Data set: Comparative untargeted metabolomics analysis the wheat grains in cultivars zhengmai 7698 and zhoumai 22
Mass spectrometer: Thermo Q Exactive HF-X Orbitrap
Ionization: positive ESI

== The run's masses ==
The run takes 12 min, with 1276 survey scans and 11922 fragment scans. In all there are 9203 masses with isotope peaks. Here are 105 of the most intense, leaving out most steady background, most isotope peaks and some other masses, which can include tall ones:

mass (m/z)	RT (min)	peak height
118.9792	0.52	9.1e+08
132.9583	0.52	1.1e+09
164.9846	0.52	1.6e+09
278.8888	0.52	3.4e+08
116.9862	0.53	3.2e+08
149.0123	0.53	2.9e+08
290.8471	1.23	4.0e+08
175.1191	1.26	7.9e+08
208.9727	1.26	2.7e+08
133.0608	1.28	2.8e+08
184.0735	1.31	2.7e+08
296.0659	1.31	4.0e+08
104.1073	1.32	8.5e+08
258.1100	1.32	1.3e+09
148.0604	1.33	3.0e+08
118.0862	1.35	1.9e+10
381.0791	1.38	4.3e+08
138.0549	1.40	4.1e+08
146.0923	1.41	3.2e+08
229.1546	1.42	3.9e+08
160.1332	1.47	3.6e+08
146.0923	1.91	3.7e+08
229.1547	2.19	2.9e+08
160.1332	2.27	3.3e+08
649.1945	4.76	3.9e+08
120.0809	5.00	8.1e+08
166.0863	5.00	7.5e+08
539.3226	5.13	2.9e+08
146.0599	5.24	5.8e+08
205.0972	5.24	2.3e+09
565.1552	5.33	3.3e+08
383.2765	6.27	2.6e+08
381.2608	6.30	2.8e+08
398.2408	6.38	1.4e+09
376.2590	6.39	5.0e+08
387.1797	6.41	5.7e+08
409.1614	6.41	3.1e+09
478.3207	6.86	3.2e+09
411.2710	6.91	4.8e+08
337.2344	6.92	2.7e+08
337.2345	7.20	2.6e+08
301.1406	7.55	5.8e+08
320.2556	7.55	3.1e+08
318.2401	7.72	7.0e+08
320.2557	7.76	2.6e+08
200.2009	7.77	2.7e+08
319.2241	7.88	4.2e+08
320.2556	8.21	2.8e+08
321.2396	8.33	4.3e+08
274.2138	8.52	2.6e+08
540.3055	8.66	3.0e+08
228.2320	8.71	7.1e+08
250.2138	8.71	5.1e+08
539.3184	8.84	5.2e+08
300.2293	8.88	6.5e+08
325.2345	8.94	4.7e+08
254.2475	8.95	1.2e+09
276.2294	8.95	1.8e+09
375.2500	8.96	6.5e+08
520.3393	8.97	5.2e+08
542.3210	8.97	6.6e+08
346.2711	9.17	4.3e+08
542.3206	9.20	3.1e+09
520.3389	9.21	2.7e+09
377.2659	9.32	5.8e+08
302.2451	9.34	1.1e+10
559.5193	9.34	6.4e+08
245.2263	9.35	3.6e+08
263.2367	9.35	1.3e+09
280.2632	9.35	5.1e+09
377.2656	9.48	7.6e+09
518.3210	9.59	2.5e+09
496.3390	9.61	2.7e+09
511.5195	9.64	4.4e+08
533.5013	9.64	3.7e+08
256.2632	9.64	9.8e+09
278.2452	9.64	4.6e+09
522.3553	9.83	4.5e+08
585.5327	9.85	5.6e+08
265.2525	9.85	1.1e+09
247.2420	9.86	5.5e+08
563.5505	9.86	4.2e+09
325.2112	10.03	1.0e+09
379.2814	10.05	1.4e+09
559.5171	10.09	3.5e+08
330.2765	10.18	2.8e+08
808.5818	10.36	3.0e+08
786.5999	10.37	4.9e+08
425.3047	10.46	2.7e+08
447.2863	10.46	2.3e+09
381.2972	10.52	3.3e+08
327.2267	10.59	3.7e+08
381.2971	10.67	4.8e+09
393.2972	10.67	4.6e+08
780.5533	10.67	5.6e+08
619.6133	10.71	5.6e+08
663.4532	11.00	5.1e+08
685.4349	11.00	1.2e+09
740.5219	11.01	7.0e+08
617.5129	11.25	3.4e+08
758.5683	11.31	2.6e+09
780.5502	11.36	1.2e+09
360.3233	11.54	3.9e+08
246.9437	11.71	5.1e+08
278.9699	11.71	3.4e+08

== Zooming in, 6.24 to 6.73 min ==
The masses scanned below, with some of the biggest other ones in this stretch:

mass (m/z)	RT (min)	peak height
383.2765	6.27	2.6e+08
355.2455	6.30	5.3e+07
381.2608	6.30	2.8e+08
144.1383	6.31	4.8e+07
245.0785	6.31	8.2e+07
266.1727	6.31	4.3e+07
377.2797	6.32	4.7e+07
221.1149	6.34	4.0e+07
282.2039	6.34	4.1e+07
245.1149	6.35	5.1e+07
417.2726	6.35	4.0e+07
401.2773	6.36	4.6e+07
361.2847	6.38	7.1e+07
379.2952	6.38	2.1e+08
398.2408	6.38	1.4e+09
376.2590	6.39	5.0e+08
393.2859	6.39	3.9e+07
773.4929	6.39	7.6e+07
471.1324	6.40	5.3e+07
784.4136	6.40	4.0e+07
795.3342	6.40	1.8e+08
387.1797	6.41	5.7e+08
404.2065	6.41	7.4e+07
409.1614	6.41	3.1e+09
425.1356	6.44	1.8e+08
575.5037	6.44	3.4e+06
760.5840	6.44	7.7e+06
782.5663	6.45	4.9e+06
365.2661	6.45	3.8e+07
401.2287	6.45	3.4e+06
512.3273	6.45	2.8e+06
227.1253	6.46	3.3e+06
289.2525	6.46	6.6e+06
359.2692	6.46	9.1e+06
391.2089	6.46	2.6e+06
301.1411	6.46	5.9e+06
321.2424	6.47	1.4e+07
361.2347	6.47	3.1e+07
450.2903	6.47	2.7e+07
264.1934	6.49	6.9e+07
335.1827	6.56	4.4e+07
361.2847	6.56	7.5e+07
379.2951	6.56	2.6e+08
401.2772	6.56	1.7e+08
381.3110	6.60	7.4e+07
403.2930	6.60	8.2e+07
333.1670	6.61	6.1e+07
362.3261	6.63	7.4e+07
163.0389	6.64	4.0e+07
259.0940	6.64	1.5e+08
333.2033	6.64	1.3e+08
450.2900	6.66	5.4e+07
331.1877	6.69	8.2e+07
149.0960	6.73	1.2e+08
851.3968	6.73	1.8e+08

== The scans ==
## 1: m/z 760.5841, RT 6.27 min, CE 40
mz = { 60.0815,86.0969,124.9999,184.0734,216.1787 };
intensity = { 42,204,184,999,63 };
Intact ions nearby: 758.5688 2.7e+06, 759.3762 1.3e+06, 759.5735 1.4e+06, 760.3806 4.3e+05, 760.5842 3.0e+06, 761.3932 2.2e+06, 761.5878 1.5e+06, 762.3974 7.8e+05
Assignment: Lipid: PC 34:1 (C42H82NO8P, [M+H]+). Sum composition; the individual chains are not resolved.
Peak formulas, by exact mass:
  60.0815 C3H10N+
  86.0969 C5H12N+
  124.9999 C2H6O4P+
  184.0734 C5H15NO4P+

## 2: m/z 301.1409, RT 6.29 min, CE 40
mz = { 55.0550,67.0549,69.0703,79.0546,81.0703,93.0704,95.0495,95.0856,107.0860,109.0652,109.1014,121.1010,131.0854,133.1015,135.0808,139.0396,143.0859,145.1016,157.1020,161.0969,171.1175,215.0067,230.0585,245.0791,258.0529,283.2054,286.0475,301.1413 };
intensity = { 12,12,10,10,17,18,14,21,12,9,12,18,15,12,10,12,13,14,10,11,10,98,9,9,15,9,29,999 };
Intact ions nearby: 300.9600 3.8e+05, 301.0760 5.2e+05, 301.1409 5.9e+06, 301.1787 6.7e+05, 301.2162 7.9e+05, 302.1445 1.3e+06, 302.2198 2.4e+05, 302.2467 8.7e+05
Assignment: Ion C16H22NaO4+, likely [M+Na]+ of C16H22O4; structure open. A better scan would help confirm this. Estimated probability 0.72.
Peak formulas, by exact mass:
  55.0550 C4H7+
  67.0549 C5H7+
  69.0703 C5H9+
  79.0546 C6H7+
  81.0703 C6H9+
  93.0704 C7H9+
  95.0495 C6H7O+
  95.0856 C7H11+
  107.0860 C8H11+
  109.0652 C7H9O+
  109.1014 C8H13+
  121.1010 C9H13+
  131.0854 C10H11+
  133.1015 C10H13+
  135.0808 C9H11O+
  139.0396 C7H7O3+
  143.0859 C11H11+
  145.1016 C11H13+
  157.1020 C12H13+
  161.0969 C11H13O+
  171.1175 C13H15+
  245.0791 C12H14NaO4+ loss of C4H8
  301.1413 precursor

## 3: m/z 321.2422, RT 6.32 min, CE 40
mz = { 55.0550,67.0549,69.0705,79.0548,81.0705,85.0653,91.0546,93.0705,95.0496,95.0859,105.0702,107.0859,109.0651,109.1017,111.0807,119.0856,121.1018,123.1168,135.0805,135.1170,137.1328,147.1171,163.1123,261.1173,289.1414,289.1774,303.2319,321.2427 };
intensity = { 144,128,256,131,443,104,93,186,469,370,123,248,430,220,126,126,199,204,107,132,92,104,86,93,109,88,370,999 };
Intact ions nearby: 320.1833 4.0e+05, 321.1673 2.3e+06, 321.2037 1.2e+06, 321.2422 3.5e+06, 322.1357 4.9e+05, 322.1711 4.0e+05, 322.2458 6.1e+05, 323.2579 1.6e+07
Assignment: Ion formula C20H33O3+; adduct and structure open. Estimated probability 1.00.
Peak formulas, by exact mass:
  55.0550 C4H7+
  67.0549 C5H7+
  69.0705 C5H9+
  79.0548 C6H7+
  81.0705 C6H9+
  85.0653 C5H9O+
  91.0546 C7H7+
  93.0705 C7H9+
  95.0496 C6H7O+
  95.0859 C7H11+
  105.0702 C8H9+
  107.0859 C8H11+
  109.0651 C7H9O+
  109.1017 C8H13+
  111.0807 C7H11O+
  119.0856 C9H11+
  121.1018 C9H13+
  123.1168 C9H15+
  135.0805 C9H11O+
  135.1170 C10H15+
  137.1328 C10H17+
  147.1171 C11H15+
  163.1123 C11H15O+
  303.2319 C20H31O2+ loss of H2O
  321.2427 precursor

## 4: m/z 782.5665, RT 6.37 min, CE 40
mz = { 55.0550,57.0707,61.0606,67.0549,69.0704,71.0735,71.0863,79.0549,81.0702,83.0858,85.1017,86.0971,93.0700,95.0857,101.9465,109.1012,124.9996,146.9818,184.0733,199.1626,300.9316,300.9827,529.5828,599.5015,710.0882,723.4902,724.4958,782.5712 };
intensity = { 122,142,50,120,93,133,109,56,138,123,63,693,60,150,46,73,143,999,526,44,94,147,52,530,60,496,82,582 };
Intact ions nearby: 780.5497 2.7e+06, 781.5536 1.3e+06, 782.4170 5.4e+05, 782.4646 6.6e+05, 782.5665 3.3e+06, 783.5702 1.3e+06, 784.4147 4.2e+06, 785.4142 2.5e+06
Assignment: Ion formula probably C42H82NNaO8P+. Estimated probability 0.64. Likely class: Glycerophospholipids.
Peak formulas, by exact mass:
  55.0550 C4H7+
  57.0707 C4H9+
  67.0549 C5H7+
  69.0704 C5H9+
  71.0863 C5H11+
  79.0549 C6H7+
  81.0702 C6H9+
  83.0858 C6H11+
  85.1017 C6H13+
  86.0971 C5H12N+
  93.0700 C7H9+
  95.0857 C7H11+
  109.1012 C8H13+
  146.9818 C2H5NaO4P+
  599.5015 C37H68NaO4+
  782.5712 precursor

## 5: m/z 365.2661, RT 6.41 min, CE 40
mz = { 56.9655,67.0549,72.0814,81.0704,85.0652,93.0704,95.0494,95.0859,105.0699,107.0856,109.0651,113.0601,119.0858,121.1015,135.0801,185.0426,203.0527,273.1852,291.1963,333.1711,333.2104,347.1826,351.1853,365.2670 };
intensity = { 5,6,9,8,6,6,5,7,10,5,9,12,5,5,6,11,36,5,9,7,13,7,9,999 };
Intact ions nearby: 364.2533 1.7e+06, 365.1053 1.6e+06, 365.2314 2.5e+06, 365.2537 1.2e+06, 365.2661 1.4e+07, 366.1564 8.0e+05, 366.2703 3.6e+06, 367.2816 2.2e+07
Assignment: Ion formula C20H38NaO4+; adduct and structure open. May be an in-source fragment.

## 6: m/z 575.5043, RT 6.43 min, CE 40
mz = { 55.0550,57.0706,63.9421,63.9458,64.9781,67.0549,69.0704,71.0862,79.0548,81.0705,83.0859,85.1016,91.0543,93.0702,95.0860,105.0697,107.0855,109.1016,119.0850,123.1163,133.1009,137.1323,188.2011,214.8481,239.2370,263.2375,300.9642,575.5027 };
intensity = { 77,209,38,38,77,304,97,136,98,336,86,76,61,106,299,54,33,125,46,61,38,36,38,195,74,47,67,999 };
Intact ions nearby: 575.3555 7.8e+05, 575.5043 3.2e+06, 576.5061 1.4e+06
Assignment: Ion C37H67O4+, likely [M+H-H2O]+ of C37H68O5; structure open. Estimated probability 0.91. Likely class: Glycerolipids.
Peak formulas, by exact mass:
  55.0550 C4H7+
  57.0706 C4H9+
  67.0549 C5H7+
  69.0704 C5H9+
  71.0862 C5H11+
  79.0548 C6H7+
  81.0705 C6H9+
  83.0859 C6H11+
  85.1016 C6H13+
  91.0543 C7H7+
  93.0702 C7H9+
  95.0860 C7H11+
  105.0697 C8H9+
  107.0855 C8H11+
  109.1016 C8H13+
  119.0850 C9H11+
  123.1163 C9H15+
  133.1009 C10H13+
  137.1323 C10H17+
  239.2370 C16H31O+
  263.2375 C18H31O+
  575.5027 precursor

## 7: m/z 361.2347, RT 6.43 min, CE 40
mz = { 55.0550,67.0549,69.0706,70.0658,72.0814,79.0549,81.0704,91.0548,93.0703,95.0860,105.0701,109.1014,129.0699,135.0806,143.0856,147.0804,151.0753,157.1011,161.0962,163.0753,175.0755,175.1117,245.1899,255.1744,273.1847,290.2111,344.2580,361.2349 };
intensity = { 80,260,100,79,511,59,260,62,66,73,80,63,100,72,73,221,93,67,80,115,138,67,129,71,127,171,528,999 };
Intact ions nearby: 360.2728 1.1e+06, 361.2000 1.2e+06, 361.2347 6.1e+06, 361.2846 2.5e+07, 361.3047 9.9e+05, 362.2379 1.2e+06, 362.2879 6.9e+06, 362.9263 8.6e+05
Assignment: Fragments with one fitting formula: 157.1011 C12H13+, 143.0856 C11H11+, 135.0806 C9H11O+, 129.0699 C10H9+, 109.1014 C8H13+, 105.0701 C8H9+, 95.0860 C7H11+, 93.0703 C7H9+, 91.0548 C7H7+, 81.0704 C6H9+, 79.0549 C6H7+, 72.0814 C4H10N+, 70.0658 C4H8N+, 69.0706 C5H9+, 67.0549 C5H7+, 55.0550 C4H7+. The spectrum may be mixed.

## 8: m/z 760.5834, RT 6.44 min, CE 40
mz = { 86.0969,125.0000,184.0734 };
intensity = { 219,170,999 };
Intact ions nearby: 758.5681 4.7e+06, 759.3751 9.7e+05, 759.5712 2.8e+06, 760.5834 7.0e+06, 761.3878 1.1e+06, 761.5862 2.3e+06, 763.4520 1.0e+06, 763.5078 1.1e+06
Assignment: Lipid: PC 34:1 (C42H82NO8P, [M+H]+).
Peak formulas, by exact mass:
  86.0969 C5H12N+
  125.0000 C2H6O4P+
  184.0734 C5H15NO4P+

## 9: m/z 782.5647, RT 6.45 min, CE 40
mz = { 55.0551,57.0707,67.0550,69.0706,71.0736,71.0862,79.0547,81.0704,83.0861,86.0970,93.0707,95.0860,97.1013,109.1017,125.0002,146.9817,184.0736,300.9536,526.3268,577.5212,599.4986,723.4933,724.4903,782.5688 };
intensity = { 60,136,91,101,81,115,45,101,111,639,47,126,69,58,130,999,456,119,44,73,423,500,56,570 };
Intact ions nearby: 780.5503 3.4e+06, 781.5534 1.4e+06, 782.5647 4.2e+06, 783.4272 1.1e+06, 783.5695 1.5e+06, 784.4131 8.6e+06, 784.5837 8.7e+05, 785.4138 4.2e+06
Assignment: Ion formula probably C42H82NNaO8P+. Estimated probability 0.64. Likely class: Glycerophospholipids.
Peak formulas, by exact mass:
  55.0551 C4H7+
  57.0707 C4H9+
  67.0550 C5H7+
  69.0706 C5H9+
  71.0862 C5H11+
  79.0547 C6H7+
  81.0704 C6H9+
  83.0861 C6H11+
  86.0970 C5H12N+
  93.0707 C7H9+
  95.0860 C7H11+
  97.1013 C7H13+
  109.1017 C8H13+
  146.9817 C2H5NaO4P+
  526.3268 C26H50NNaO6P+
  577.5212 C37H69O4+
  723.4933 C39H73NaO8P+ loss of C3H9N
  724.4903 C38H72NNaO8P+ loss of C4H10
  782.5688 precursor

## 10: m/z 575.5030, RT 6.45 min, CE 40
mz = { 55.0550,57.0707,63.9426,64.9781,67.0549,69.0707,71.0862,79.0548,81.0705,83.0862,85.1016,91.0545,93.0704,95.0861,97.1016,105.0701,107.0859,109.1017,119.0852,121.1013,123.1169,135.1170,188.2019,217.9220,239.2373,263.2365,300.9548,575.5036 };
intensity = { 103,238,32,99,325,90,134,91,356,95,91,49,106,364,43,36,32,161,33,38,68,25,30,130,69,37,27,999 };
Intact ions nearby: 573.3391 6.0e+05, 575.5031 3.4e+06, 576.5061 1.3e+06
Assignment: Ion C37H67O4+, likely [M+H-H2O]+ of C37H68O5; structure open. Estimated probability 0.92. Likely class: Glycerolipids.
Peak formulas, by exact mass:
  55.0550 C4H7+
  57.0707 C4H9+
  67.0549 C5H7+
  69.0707 C5H9+
  71.0862 C5H11+
  79.0548 C6H7+
  81.0705 C6H9+
  83.0862 C6H11+
  85.1016 C6H13+
  91.0545 C7H7+
  93.0704 C7H9+
  95.0861 C7H11+
  97.1016 C7H13+
  105.0701 C8H9+
  107.0859 C8H11+
  109.1017 C8H13+
  119.0852 C9H11+
  121.1013 C9H13+
  123.1169 C9H15+
  135.1170 C10H15+
  239.2373 C16H31O+
  575.5036 precursor

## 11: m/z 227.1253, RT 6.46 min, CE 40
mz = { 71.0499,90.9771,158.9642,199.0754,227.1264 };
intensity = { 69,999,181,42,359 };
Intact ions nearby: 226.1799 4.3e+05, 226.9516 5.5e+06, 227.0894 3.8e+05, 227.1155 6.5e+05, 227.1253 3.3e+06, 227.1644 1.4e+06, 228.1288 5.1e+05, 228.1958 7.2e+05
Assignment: Ion formula probably C10H20NaO4+. This spectrum alone may not be enough to confirm it. Much of the strong signal is not assigned to this ion. The spectrum may be mixed.

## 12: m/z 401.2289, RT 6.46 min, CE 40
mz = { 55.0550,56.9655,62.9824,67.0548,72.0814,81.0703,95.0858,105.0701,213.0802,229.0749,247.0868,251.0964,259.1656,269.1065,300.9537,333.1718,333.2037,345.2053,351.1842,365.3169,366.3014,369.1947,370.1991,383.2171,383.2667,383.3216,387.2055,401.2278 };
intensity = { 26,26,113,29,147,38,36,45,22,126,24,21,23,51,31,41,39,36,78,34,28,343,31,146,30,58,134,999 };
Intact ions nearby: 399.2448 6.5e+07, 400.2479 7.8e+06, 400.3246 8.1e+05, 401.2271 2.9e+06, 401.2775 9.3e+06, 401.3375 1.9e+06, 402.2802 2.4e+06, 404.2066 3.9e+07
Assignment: Fragments with one fitting formula: 105.0701 C8H9+, 95.0858 C7H11+, 81.0703 C6H9+, 72.0814 C4H10N+, 67.0548 C5H7+, 55.0550 C4H7+. The spectrum may be mixed.

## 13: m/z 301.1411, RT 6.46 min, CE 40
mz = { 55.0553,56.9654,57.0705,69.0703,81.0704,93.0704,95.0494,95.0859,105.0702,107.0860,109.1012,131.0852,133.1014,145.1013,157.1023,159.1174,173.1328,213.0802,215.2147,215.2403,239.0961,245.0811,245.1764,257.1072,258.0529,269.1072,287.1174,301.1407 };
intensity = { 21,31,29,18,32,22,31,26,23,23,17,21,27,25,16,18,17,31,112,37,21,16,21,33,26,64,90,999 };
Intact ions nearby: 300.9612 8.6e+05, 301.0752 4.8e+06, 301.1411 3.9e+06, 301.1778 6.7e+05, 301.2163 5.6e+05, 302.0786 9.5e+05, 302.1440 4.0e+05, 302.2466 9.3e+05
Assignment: Ion formula probably C16H22NaO4+. A better scan would help confirm this. The spectrum may be mixed.

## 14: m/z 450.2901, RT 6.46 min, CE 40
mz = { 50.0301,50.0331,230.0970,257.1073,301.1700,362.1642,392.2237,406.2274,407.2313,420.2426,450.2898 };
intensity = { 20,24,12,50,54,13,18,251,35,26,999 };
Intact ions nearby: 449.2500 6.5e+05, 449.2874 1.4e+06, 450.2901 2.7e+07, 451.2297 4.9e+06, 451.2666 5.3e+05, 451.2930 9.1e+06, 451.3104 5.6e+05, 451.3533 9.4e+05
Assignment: Ion formula probably C31H36N3+. Estimated probability 0.85.
Peak formulas, by exact mass:
  230.0970 C17H12N+
  257.1073 C18H13N2+
  301.1700 C21H21N2+
  406.2274 C28H28N3+ loss of C3H8
  450.2898 precursor

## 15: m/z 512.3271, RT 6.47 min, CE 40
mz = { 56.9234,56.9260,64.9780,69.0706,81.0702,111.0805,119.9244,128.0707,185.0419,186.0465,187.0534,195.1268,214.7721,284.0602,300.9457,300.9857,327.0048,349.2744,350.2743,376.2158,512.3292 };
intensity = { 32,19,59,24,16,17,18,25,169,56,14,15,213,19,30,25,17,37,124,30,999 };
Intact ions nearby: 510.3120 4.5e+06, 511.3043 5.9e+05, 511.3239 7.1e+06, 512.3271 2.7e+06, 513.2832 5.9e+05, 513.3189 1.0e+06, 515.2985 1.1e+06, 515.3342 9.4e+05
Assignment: Precursor loses C6H10O5 to 350.2743. Fragments with one fitting formula: 111.0805 C7H11O+, 81.0702 C6H9+, 69.0706 C5H9+.

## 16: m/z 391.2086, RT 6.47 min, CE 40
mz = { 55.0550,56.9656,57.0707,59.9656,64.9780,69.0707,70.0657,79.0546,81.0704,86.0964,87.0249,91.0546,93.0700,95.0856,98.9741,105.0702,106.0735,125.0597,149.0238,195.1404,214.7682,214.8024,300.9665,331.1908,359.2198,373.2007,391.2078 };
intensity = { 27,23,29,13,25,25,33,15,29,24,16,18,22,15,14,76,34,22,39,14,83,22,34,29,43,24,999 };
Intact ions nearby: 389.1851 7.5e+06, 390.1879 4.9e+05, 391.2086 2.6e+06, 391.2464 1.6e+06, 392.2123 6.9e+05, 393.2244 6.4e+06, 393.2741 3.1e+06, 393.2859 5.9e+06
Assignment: Fragments with one fitting formula: 105.0702 C8H9+, 95.0856 C7H11+, 93.0700 C7H9+, 91.0546 C7H7+, 86.0964 C5H12N+, 81.0704 C6H9+, 79.0546 C6H7+, 70.0657 C4H8N+, 69.0707 C5H9+, 55.0550 C4H7+.

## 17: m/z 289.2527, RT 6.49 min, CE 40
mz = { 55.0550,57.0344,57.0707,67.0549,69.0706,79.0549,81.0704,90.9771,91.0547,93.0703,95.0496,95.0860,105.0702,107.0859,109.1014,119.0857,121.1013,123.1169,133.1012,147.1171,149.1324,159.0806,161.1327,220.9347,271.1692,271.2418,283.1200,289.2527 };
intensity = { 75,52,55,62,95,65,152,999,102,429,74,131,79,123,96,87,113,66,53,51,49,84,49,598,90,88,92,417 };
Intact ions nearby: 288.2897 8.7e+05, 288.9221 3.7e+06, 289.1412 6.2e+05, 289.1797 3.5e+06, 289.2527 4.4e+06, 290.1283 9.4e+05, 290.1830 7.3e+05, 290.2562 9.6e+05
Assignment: Ion formula C20H33O+; adduct and structure open. The spectrum may be mixed.

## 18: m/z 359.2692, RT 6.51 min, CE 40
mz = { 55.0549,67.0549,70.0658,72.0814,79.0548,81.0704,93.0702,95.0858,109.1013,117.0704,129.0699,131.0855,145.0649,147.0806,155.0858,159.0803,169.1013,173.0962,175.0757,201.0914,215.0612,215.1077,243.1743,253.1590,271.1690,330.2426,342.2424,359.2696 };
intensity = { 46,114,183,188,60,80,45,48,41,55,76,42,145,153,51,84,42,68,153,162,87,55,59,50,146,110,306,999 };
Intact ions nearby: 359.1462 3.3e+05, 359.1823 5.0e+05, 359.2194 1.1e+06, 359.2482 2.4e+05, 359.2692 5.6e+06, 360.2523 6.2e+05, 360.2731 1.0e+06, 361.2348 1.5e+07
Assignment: Ion formula probably C22H35N2O2+. Estimated probability 0.76.
Peak formulas, by exact mass:
  55.0549 C4H7+
  67.0549 C5H7+
  70.0658 C4H8N+
  72.0814 C4H10N+
  79.0548 C6H7+
  81.0704 C6H9+
  93.0702 C7H9+
  95.0858 C7H11+
  109.1013 C8H13+
  117.0704 C9H9+
  129.0699 C10H9+
  131.0855 C10H11+
  145.0649 C10H9O+
  147.0806 C10H11O+
  155.0858 C12H11+
  159.0803 C11H11O+
  169.1013 C13H13+
  173.0962 C12H13O+
  175.0757 C11H11O2+
  201.0914 C13H13O2+
  215.1077 C14H15O2+
  243.1743 C17H23O+
  271.1690 C18H23O2+ loss of C4H12N2
  330.2426 C21H32NO2+ loss of CH3N
  342.2424 C22H32NO2+ loss of NH3
  359.2696 precursor

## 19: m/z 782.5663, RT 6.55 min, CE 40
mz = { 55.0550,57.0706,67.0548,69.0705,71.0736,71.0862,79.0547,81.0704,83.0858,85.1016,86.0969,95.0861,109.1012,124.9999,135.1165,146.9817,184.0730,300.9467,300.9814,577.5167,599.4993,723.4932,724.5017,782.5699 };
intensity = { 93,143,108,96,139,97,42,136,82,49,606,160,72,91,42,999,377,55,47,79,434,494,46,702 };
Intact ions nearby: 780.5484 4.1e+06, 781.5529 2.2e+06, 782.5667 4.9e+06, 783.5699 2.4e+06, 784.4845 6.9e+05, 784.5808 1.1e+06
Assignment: Ion formula probably C42H82NNaO8P+. Estimated probability 0.64. Likely class: Glycerophospholipids.
Peak formulas, by exact mass:
  55.0550 C4H7+
  57.0706 C4H9+
  67.0548 C5H7+
  69.0705 C5H9+
  71.0862 C5H11+
  79.0547 C6H7+
  81.0704 C6H9+
  83.0858 C6H11+
  85.1016 C6H13+
  86.0969 C5H12N+
  95.0861 C7H11+
  109.1012 C8H13+
  135.1165 C10H15+
  146.9817 C2H5NaO4P+
  577.5167 C35H70NaO4+
  723.4932 C39H73NaO8P+ loss of C3H9N
  782.5699 precursor

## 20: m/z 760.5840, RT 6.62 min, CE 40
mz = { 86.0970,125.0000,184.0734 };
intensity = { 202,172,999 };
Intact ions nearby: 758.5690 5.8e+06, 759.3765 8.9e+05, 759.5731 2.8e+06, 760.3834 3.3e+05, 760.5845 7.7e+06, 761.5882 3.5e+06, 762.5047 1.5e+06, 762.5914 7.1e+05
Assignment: [M+H]+ of PC 34:1, C42H82NO8P (rule-based lipid annotation).
Peak formulas, by exact mass:
  86.0970 C5H12N+
  125.0000 C2H6O4P+
  184.0734 C5H15NO4P+

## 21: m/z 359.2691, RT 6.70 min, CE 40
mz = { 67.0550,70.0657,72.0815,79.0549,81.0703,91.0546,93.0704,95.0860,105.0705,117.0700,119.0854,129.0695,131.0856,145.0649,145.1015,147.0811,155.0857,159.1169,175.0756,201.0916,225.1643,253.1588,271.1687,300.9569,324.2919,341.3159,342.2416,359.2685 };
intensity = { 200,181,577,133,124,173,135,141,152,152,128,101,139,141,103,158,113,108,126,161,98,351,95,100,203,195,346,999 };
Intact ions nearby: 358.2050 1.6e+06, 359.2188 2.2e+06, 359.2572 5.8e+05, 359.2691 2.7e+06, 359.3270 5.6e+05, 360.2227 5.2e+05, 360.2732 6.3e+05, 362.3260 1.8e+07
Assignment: Ion formula probably C22H35N2O2+. Estimated probability 0.76. The spectrum may be mixed.
Peak formulas, by exact mass:
  67.0550 C5H7+
  70.0657 C4H8N+
  72.0815 C4H10N+
  79.0549 C6H7+
  81.0703 C6H9+
  91.0546 C7H7+
  93.0704 C7H9+
  95.0860 C7H11+
  105.0705 C8H9+
  117.0700 C9H9+
  119.0854 C9H11+
  129.0695 C10H9+
  131.0856 C10H11+
  145.0649 C10H9O+
  145.1015 C11H13+
  147.0811 C10H11O+
  155.0857 C12H11+
  159.1169 C12H15+
  175.0756 C11H11O2+
  201.0916 C13H13O2+
  225.1643 C17H21+
  359.2685 precursor

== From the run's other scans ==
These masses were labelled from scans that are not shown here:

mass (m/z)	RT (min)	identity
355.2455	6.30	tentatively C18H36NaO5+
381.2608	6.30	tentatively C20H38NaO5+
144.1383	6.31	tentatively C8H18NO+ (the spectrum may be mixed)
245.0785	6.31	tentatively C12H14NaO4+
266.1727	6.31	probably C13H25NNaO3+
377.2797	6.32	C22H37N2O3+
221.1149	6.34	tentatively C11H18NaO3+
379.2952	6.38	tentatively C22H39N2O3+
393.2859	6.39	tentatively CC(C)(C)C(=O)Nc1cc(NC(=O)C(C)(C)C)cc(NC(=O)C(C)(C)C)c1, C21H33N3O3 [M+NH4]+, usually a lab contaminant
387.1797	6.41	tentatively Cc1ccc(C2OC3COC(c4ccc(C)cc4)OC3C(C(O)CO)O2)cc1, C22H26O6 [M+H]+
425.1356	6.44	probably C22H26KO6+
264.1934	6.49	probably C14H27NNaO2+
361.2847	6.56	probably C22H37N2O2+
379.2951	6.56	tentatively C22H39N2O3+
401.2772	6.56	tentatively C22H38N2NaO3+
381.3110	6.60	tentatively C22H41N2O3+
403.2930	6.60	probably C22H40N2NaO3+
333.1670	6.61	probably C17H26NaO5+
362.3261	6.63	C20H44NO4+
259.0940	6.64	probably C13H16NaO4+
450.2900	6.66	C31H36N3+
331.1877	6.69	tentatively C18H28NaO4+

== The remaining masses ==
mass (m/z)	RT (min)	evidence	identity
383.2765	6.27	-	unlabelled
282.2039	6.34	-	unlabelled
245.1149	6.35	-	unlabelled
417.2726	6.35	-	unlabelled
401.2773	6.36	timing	probably [M+Na]+ of the molecule that gives 379.2952 (tentatively C22H38N2O3)
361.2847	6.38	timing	probably [M+H-H2O]+ of the molecule that gives 379.2952 (tentatively C22H38N2O3)
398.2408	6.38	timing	probably [M+Na]+ of the molecule that gives 393.2859 (C21H33N3O3), usually a lab contaminant
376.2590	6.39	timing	probably [M+H]+ of the molecule that gives 393.2859 (C21H33N3O3), usually a lab contaminant
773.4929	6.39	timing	probably [2M+Na]+ of the molecule that gives 393.2859 (C21H33N3O3), usually a lab contaminant
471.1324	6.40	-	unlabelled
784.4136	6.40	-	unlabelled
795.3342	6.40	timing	probably [2M+Na]+ of the molecule that gives 387.1797 (C22H26O6)
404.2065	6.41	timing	probably [M+NH4]+ of the molecule that gives 387.1797 (C22H26O6)
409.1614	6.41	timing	probably [M+Na]+ of the molecule that gives 387.1797 (C22H26O6)
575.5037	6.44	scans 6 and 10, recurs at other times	probably C37H68O5 [M+H-H2O]+ (perhaps background, or a peak's tail)
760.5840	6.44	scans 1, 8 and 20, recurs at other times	PC 34:1, C42H82NO8P [M+H]+ (perhaps background, or a peak's tail)
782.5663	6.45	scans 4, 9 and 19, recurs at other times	tentatively C42H82NNaO8P+ (perhaps background, or a peak's tail)
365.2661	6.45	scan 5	probably C20H38NaO4+
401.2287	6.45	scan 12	unlabelled
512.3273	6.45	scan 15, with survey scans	probably an isotope peak of 511.3239
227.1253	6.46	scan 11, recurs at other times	tentatively C10H20NaO4+ (the spectrum may be mixed) (perhaps background, or a peak's tail)
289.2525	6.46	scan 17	probably C20H33O+ (the spectrum may be mixed)
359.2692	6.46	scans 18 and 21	tentatively C22H35N2O2+
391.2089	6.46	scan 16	unlabelled
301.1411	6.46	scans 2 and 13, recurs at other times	probably C16H22O4 [M+Na]+ (perhaps background, or a peak's tail)
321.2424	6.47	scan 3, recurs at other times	C20H33O3+ (perhaps background, or a peak's tail)
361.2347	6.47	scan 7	unlabelled
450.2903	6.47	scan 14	tentatively C31H36N3+
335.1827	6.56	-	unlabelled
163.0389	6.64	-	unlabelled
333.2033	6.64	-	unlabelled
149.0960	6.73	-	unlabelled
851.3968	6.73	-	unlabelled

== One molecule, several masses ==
- At 6.38 min, 3 masses probably come from one molecule, C22H38N2O3: 379.2952 [M+H]+, 401.2773 [M+Na]+ and 361.2847 [M+H-H2O]+.
- At 6.39 min, 4 masses probably come from one molecule, tentatively CC(C)(C)C(=O)Nc1cc(NC(=O)C(C)(C)C)cc(NC(=O)C(C)(C)C)c1 (C21H33N3O3), usually a lab contaminant: 393.2859 [M+NH4]+, 376.2590 [M+H]+, 398.2408 [M+Na]+ and 773.4929 [2M+Na]+.
- At 6.41 min, 4 masses probably come from one molecule, tentatively Cc1ccc(C2OC3COC(c4ccc(C)cc4)OC3C(C(O)CO)O2)cc1 (C22H26O6): 387.1797 [M+H]+, 409.1614 [M+Na]+, 404.2065 [M+NH4]+ and 795.3342 [2M+Na]+.